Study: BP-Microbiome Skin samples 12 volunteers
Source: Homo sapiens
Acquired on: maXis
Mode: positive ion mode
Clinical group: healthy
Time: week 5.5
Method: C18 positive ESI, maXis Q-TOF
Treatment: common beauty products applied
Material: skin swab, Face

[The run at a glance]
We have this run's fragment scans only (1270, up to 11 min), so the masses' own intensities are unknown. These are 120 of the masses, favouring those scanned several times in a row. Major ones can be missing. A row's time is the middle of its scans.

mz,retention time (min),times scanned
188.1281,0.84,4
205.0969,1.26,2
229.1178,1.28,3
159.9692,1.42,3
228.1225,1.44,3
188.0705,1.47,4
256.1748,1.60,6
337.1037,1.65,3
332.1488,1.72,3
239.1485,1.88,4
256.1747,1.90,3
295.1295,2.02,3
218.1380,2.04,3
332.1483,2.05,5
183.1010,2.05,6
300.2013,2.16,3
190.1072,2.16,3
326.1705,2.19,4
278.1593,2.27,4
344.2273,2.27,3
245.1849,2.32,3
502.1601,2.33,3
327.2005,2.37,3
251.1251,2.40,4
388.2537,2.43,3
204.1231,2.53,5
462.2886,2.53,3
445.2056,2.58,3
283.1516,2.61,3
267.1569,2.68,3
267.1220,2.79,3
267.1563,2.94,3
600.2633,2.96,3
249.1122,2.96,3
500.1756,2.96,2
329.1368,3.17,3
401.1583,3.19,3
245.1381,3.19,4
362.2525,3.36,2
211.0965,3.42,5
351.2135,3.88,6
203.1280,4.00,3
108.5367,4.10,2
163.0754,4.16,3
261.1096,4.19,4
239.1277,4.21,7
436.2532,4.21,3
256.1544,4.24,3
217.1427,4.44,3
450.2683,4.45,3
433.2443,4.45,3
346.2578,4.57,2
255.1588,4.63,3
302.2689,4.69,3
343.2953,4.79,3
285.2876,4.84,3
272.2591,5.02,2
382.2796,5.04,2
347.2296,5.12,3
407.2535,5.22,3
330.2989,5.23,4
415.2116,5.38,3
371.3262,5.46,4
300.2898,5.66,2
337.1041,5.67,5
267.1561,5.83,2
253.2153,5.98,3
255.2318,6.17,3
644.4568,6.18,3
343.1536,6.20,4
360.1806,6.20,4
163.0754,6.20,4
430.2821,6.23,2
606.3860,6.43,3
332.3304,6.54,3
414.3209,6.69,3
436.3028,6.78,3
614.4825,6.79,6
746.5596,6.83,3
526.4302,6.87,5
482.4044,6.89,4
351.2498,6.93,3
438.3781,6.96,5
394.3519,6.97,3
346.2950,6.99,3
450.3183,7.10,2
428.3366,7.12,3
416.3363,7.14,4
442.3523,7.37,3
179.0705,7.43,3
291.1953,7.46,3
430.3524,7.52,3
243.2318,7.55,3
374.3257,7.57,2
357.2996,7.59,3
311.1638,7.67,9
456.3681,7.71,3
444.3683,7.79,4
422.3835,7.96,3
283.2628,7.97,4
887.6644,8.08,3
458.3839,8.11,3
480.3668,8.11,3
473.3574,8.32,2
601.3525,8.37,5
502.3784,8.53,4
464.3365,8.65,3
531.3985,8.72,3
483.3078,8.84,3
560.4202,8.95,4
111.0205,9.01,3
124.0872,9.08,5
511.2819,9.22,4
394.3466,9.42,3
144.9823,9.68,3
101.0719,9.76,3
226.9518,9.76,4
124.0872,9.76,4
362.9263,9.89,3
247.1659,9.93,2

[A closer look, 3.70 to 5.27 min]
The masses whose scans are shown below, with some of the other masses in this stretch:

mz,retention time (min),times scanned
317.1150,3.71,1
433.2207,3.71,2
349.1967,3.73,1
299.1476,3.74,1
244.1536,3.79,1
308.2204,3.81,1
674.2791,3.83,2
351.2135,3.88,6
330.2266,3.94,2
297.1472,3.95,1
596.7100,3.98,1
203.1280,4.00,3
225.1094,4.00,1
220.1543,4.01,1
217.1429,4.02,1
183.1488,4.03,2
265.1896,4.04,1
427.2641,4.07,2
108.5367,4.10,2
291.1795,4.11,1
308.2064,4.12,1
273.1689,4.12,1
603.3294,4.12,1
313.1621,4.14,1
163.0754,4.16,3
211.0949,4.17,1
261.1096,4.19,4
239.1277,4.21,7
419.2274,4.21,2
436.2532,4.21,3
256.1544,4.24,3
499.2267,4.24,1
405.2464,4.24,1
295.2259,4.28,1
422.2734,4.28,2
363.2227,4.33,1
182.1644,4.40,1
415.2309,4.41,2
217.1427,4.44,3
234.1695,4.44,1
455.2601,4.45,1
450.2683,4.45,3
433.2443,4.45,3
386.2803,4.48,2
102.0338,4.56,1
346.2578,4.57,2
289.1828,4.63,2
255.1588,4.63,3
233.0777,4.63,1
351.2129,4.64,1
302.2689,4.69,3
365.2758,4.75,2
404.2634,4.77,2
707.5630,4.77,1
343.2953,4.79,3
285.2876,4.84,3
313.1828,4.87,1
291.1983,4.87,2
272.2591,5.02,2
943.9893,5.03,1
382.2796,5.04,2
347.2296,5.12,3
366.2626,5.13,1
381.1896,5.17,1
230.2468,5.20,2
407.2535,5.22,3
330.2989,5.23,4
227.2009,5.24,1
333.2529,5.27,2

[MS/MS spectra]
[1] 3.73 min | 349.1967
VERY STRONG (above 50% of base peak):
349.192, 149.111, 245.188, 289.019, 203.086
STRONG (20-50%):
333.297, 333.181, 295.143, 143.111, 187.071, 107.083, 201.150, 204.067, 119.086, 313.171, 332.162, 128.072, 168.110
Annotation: By mass alone: 119.086 C9H11+. No confident formula. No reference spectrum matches.

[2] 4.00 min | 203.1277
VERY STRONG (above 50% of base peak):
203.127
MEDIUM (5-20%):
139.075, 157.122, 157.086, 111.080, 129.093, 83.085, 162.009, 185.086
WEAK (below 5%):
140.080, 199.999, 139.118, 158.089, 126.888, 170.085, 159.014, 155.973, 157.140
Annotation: The ion is C10H19O4+.

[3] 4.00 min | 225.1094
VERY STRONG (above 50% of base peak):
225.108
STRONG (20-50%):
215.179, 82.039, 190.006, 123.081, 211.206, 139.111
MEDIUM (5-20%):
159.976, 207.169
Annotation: The ion is C10H18NaO4+. Another ion of the same compound would help confirm this.

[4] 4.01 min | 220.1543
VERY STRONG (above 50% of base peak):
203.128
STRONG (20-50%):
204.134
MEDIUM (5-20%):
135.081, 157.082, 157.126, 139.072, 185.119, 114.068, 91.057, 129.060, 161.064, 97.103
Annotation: Tentative composition C10H22NO4+. Confidence 0.87.
Peaks:
203.128 = C10H19O4+ loss of NH3
135.081 = C9H11O+

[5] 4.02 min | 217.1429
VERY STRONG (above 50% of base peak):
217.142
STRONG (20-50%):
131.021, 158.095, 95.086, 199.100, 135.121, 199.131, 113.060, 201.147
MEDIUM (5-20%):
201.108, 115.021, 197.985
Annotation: Tentative composition C11H21O4+. A better scan would help confirm this.

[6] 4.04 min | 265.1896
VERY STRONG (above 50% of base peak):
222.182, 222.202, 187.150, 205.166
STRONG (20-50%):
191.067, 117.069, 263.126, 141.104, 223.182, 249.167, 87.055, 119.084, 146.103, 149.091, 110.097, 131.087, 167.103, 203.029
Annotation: Precursor loses HNCO to 222.182. By mass alone: 110.097 C7H12N+, 87.055 C3H7N2O+. No confident formula. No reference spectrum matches.

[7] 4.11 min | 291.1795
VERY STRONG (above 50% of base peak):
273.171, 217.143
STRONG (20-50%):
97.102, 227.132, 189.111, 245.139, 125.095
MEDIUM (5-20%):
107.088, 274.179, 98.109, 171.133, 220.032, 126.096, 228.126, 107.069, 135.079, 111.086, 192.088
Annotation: C14H27O6+; most likely C14H26O6 as [M+H]+. No structure assigned. Confidence 0.88.
Possible structures for C14H26O6 [M+H]+ (probability):
9-O-(2,3-dihydroxypropyl) 1-O-ethyl nonanedioate, CCOC(=O)CCCCCCCC(=O)OCC(O)CO (in silico), p=0.11
other, p=0.89
Peaks:
273.171 = C14H25O5+ loss of H2O
245.139 = C12H21O5+ loss of C2H6O
217.143 = C11H21O4+ loss of C3H6O2
189.111 = C9H17O4+
135.079 = C9H11O+
125.095 = C8H13O+
97.102 = C7H13+

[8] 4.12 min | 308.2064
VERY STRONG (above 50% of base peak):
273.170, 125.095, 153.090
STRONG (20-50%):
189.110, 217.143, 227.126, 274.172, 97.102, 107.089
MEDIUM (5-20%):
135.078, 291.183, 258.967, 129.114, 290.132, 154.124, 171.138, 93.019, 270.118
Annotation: Comes out with scan 7, and the two masses fit one molecule, C14H26O6, as [M+H]+ there and [M+NH4]+ here. That would make the ion C14H30NO6+.
Possible structures for C14H26O6 [M+NH4]+ (probability):
9-O-(2,3-dihydroxypropyl) 1-O-ethyl nonanedioate, CCOC(=O)CCCCCCCC(=O)OCC(O)CO (in silico), p=0.11
other, p=0.89
Peaks:
273.170 = C14H25O5+ loss of H2O + NH3
227.126 = C12H19O4+
217.143 = C11H21O4+ loss of C3H9NO2
171.138 = C10H19O2+
154.124 = C9H16NO+
153.090 = C9H13O2+
125.095 = C8H13O+
97.102 = C7H13+
93.019 = C2H5O4+

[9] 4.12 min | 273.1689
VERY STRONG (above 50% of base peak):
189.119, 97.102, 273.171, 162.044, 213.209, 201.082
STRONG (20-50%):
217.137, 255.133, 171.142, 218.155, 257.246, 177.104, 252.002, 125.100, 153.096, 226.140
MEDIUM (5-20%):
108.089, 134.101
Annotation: Tentative composition C14H25O5+. Another ion of the same compound would help confirm this. Some main peaks are unassigned, so the spectrum may be mixed.

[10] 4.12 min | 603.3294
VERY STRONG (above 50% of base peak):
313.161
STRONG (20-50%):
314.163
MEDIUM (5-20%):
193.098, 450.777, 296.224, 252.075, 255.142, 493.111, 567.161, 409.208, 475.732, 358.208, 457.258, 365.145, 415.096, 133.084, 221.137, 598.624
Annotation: Comes out with scan 7, and together they fit one molecule, C14H26O6, as [M+H]+ there and [2M+Na]+ here. So this ion is probably C28H52NaO12+.
Peaks:
365.145 = C15H25O10+
255.142 = C10H23O7+
221.137 = C10H21O5+

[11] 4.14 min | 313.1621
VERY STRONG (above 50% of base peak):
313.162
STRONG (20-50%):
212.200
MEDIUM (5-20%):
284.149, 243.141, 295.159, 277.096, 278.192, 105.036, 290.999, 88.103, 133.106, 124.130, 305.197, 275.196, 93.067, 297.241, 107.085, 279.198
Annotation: Appears at about the same time as scan 7, and together they fit one molecule, C14H26O6, as [M+H]+ there and [M+Na]+ here. That would make the ion C14H26NaO6+.

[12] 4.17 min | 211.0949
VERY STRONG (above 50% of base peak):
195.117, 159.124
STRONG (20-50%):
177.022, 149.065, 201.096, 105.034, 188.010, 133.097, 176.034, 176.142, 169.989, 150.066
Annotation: Tentative composition C11H15O4+. A better scan would help confirm this. Some main peaks are unassigned, so the spectrum may be mixed.

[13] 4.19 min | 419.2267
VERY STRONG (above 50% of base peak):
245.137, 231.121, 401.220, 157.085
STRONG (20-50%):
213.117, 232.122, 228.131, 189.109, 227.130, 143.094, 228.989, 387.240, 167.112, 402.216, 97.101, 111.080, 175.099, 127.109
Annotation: Tentative composition C20H35O9+. A better scan would help confirm this. Some main peaks are unassigned, so the spectrum may be mixed.

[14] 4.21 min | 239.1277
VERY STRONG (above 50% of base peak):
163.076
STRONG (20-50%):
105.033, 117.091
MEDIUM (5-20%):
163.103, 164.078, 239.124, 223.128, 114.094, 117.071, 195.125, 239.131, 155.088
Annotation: C13H19O4+; most likely C13H18O4 as [M+H]+. No structure assigned. Confidence 0.95. Likely class: Benzene and substituted derivatives.
Peaks:
163.076 = C10H11O2+ loss of C3H8O2
117.091 = C6H13O2+
117.071 = C9H9+
105.033 = C7H5O+

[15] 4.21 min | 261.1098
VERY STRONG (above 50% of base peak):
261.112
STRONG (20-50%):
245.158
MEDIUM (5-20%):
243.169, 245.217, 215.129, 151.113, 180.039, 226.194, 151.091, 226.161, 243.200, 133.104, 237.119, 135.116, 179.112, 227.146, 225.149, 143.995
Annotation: Comes out with scan 14, and the two masses fit one molecule, C13H18O4, as [M+H]+ there and [M+Na]+ here. So this ion is probably C13H18NaO4+.

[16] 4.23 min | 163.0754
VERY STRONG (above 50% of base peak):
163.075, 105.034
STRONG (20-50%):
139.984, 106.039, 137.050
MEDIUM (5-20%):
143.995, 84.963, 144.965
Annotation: Tentative composition C10H11O2+. Possibly formed in the source.

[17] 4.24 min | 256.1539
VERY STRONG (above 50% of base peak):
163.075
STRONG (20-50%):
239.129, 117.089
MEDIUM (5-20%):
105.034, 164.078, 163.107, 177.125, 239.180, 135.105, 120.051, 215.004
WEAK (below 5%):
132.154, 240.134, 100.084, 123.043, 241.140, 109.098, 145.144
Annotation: Comes out with scan 14, and together they fit one molecule, C13H18O4, as [M+H]+ there and [M+NH4]+ here. That would make the ion C13H22NO4+.
Peaks:
239.129 = C13H19O4+ loss of NH3
163.075 = C10H11O2+
123.043 = C7H7O2+
105.034 = C7H5O+

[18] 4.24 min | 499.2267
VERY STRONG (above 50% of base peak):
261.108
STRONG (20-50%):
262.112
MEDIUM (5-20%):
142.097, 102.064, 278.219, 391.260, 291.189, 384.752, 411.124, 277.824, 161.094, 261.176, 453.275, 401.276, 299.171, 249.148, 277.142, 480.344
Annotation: Appears at about the same time as scan 14, and together they fit one molecule, C13H18O4, as [M+H]+ there and [2M+Na]+ here. That would make the ion C26H36NaO8+.
Peaks:
299.171 = C12H27O8+
261.108 = C13H18NaO4+
161.094 = C9H14NaO+

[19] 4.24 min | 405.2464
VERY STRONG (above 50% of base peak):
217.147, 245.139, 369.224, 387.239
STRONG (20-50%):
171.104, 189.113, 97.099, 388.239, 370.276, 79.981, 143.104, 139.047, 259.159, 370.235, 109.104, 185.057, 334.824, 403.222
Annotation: Tentative composition C21H35F2O5+. A better scan would help confirm this. Some main peaks are unassigned, so the spectrum may be mixed.

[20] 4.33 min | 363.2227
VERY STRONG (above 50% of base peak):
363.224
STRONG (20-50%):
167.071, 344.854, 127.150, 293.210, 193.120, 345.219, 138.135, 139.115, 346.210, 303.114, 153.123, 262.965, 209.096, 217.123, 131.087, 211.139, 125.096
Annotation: No confident formula. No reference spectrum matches.

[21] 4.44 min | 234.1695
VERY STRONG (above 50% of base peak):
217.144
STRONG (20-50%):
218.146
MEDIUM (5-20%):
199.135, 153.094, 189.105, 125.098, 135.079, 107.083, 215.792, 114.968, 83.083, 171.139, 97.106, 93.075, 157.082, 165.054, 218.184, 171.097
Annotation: [M+NH4]+ of C11H20O4; best candidate, uncertain: azelaic acid monoethyl ester, CCOC(=O)CCCCCCCC(=O)O. A better scan would help confirm this. Confidence 0.62.
Possible structures for C11H20O4 [M+NH4]+ (probability):
azelaic acid monoethyl ester, CCOC(=O)CCCCCCCC(=O)O, p=0.62
other, p=0.38
Peaks:
217.144 = C11H21O4+ loss of NH3
171.139 = C10H19O2+ loss of CH5NO2
135.079 = C9H11O+

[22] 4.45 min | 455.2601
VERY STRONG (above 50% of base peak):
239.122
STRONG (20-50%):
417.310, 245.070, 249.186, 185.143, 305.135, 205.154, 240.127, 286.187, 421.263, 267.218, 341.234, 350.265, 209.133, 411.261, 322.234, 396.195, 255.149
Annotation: Elutes with scan 21, and together they fit one molecule, C11H20O4, as [M+NH4]+ there and [2M+Na]+ here. So this ion is probably C22H40NaO8+.

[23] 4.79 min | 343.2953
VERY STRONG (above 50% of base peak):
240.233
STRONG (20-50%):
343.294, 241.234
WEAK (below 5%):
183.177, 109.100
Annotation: The ion is C19H39N2O3+. Confidence 1.00. Likely class: Carboxylic acids and derivatives.
Peaks:
343.294 = C19H39N2O3+ precursor
240.233 = C15H30NO+

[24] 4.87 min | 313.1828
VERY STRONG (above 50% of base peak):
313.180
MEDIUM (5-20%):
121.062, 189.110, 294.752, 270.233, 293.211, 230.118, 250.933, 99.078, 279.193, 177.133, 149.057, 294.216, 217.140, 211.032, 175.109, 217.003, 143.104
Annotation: Precursor loses H2S to 279.193. No confident formula. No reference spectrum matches.

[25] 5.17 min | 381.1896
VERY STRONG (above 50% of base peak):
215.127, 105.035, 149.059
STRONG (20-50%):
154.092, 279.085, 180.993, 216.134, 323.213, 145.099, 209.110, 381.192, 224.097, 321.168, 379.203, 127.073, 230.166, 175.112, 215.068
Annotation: Precursor loses C2H4O2 to 321.168. No confident formula. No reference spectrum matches.

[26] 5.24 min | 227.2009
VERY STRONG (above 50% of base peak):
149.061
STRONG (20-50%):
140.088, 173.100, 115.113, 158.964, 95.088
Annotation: Tentative composition C14H27O2+. Some main peaks are unassigned, so the spectrum may be mixed.

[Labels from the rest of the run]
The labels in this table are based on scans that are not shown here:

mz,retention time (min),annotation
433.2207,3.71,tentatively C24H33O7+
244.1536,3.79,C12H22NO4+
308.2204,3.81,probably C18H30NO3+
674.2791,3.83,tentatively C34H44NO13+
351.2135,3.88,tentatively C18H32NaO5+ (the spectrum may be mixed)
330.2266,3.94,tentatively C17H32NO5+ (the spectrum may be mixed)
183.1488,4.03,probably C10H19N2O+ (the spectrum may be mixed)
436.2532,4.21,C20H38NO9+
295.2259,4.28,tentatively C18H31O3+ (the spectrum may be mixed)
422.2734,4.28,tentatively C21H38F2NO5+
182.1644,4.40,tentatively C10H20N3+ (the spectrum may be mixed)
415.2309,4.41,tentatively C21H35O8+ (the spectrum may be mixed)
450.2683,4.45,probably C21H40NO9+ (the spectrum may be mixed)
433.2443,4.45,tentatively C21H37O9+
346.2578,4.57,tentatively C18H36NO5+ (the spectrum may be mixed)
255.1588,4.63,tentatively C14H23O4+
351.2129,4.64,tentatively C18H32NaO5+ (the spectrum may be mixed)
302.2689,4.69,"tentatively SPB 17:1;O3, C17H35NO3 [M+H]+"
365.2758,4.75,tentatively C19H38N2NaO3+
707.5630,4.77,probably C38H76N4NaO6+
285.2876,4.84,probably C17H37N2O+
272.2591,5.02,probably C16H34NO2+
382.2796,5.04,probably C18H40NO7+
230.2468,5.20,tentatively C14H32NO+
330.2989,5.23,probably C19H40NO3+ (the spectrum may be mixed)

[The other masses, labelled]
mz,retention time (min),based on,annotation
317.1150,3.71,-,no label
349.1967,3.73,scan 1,no label
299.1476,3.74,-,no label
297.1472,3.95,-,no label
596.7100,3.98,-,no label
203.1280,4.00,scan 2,probably C10H19O4+
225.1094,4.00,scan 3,probably C10H18NaO4+
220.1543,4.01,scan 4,tentatively C10H22NO4+
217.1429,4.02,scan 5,tentatively C11H21O4+
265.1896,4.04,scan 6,no label
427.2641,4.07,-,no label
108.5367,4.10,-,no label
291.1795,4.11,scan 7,probably C14H26O6 [M+H]+
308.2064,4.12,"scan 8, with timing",probably [M+NH4]+ of the molecule that gives 291.1795 (C14H26O6)
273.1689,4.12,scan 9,tentatively C14H25O5+ (the spectrum may be mixed)
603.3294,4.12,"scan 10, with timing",probably [2M+Na]+ of the molecule that gives 291.1795 (C14H26O6)
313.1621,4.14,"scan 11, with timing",probably [M+Na]+ of the molecule that gives 291.1795 (C14H26O6)
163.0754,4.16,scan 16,tentatively C10H11O2+
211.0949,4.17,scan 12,tentatively C11H15O4+ (the spectrum may be mixed)
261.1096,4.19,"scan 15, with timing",probably [M+Na]+ of the molecule that gives 239.1277 (C13H18O4)
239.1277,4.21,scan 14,probably C13H18O4 [M+H]+
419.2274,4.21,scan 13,tentatively C20H35O9+ (the spectrum may be mixed)
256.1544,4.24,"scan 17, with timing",probably [M+NH4]+ of the molecule that gives 239.1277 (C13H18O4)
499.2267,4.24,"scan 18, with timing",probably [2M+Na]+ of the molecule that gives 239.1277 (C13H18O4)
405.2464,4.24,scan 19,tentatively C21H35F2O5+ (the spectrum may be mixed)
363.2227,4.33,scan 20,no label
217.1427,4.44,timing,probably [M+H]+ of the molecule that gives 234.1695 (tentatively azelaic acid monoethyl ester)
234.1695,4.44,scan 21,"tentatively azelaic acid monoethyl ester, C11H20O4 [M+NH4]+"
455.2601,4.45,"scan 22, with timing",probably [2M+Na]+ of the molecule that gives 234.1695 (tentatively azelaic acid monoethyl ester)
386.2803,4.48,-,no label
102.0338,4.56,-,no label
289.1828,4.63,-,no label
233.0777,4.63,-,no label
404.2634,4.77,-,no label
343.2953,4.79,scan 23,C19H39N2O3+
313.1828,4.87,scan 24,no label
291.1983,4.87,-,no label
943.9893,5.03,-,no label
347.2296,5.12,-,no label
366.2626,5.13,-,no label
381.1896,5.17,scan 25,no label
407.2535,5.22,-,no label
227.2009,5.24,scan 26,tentatively C14H27O2+ (the spectrum may be mixed)
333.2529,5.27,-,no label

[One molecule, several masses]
- At 4.11 min, 4 masses probably come from one molecule, C14H26O6: 291.1795 [M+H]+, 313.1621 [M+Na]+, 308.2064 [M+NH4]+ and 603.3294 [2M+Na]+.
- At 4.21 min, 4 masses probably come from one molecule, C13H18O4: 239.1277 [M+H]+, 261.1096 [M+Na]+, 256.1544 [M+NH4]+ and 499.2267 [2M+Na]+.
- At 4.44 min, 3 masses probably come from one molecule, tentatively azelaic acid monoethyl ester (C11H20O4): 234.1695 [M+NH4]+, 217.1427 [M+H]+ and 455.2601 [2M+Na]+.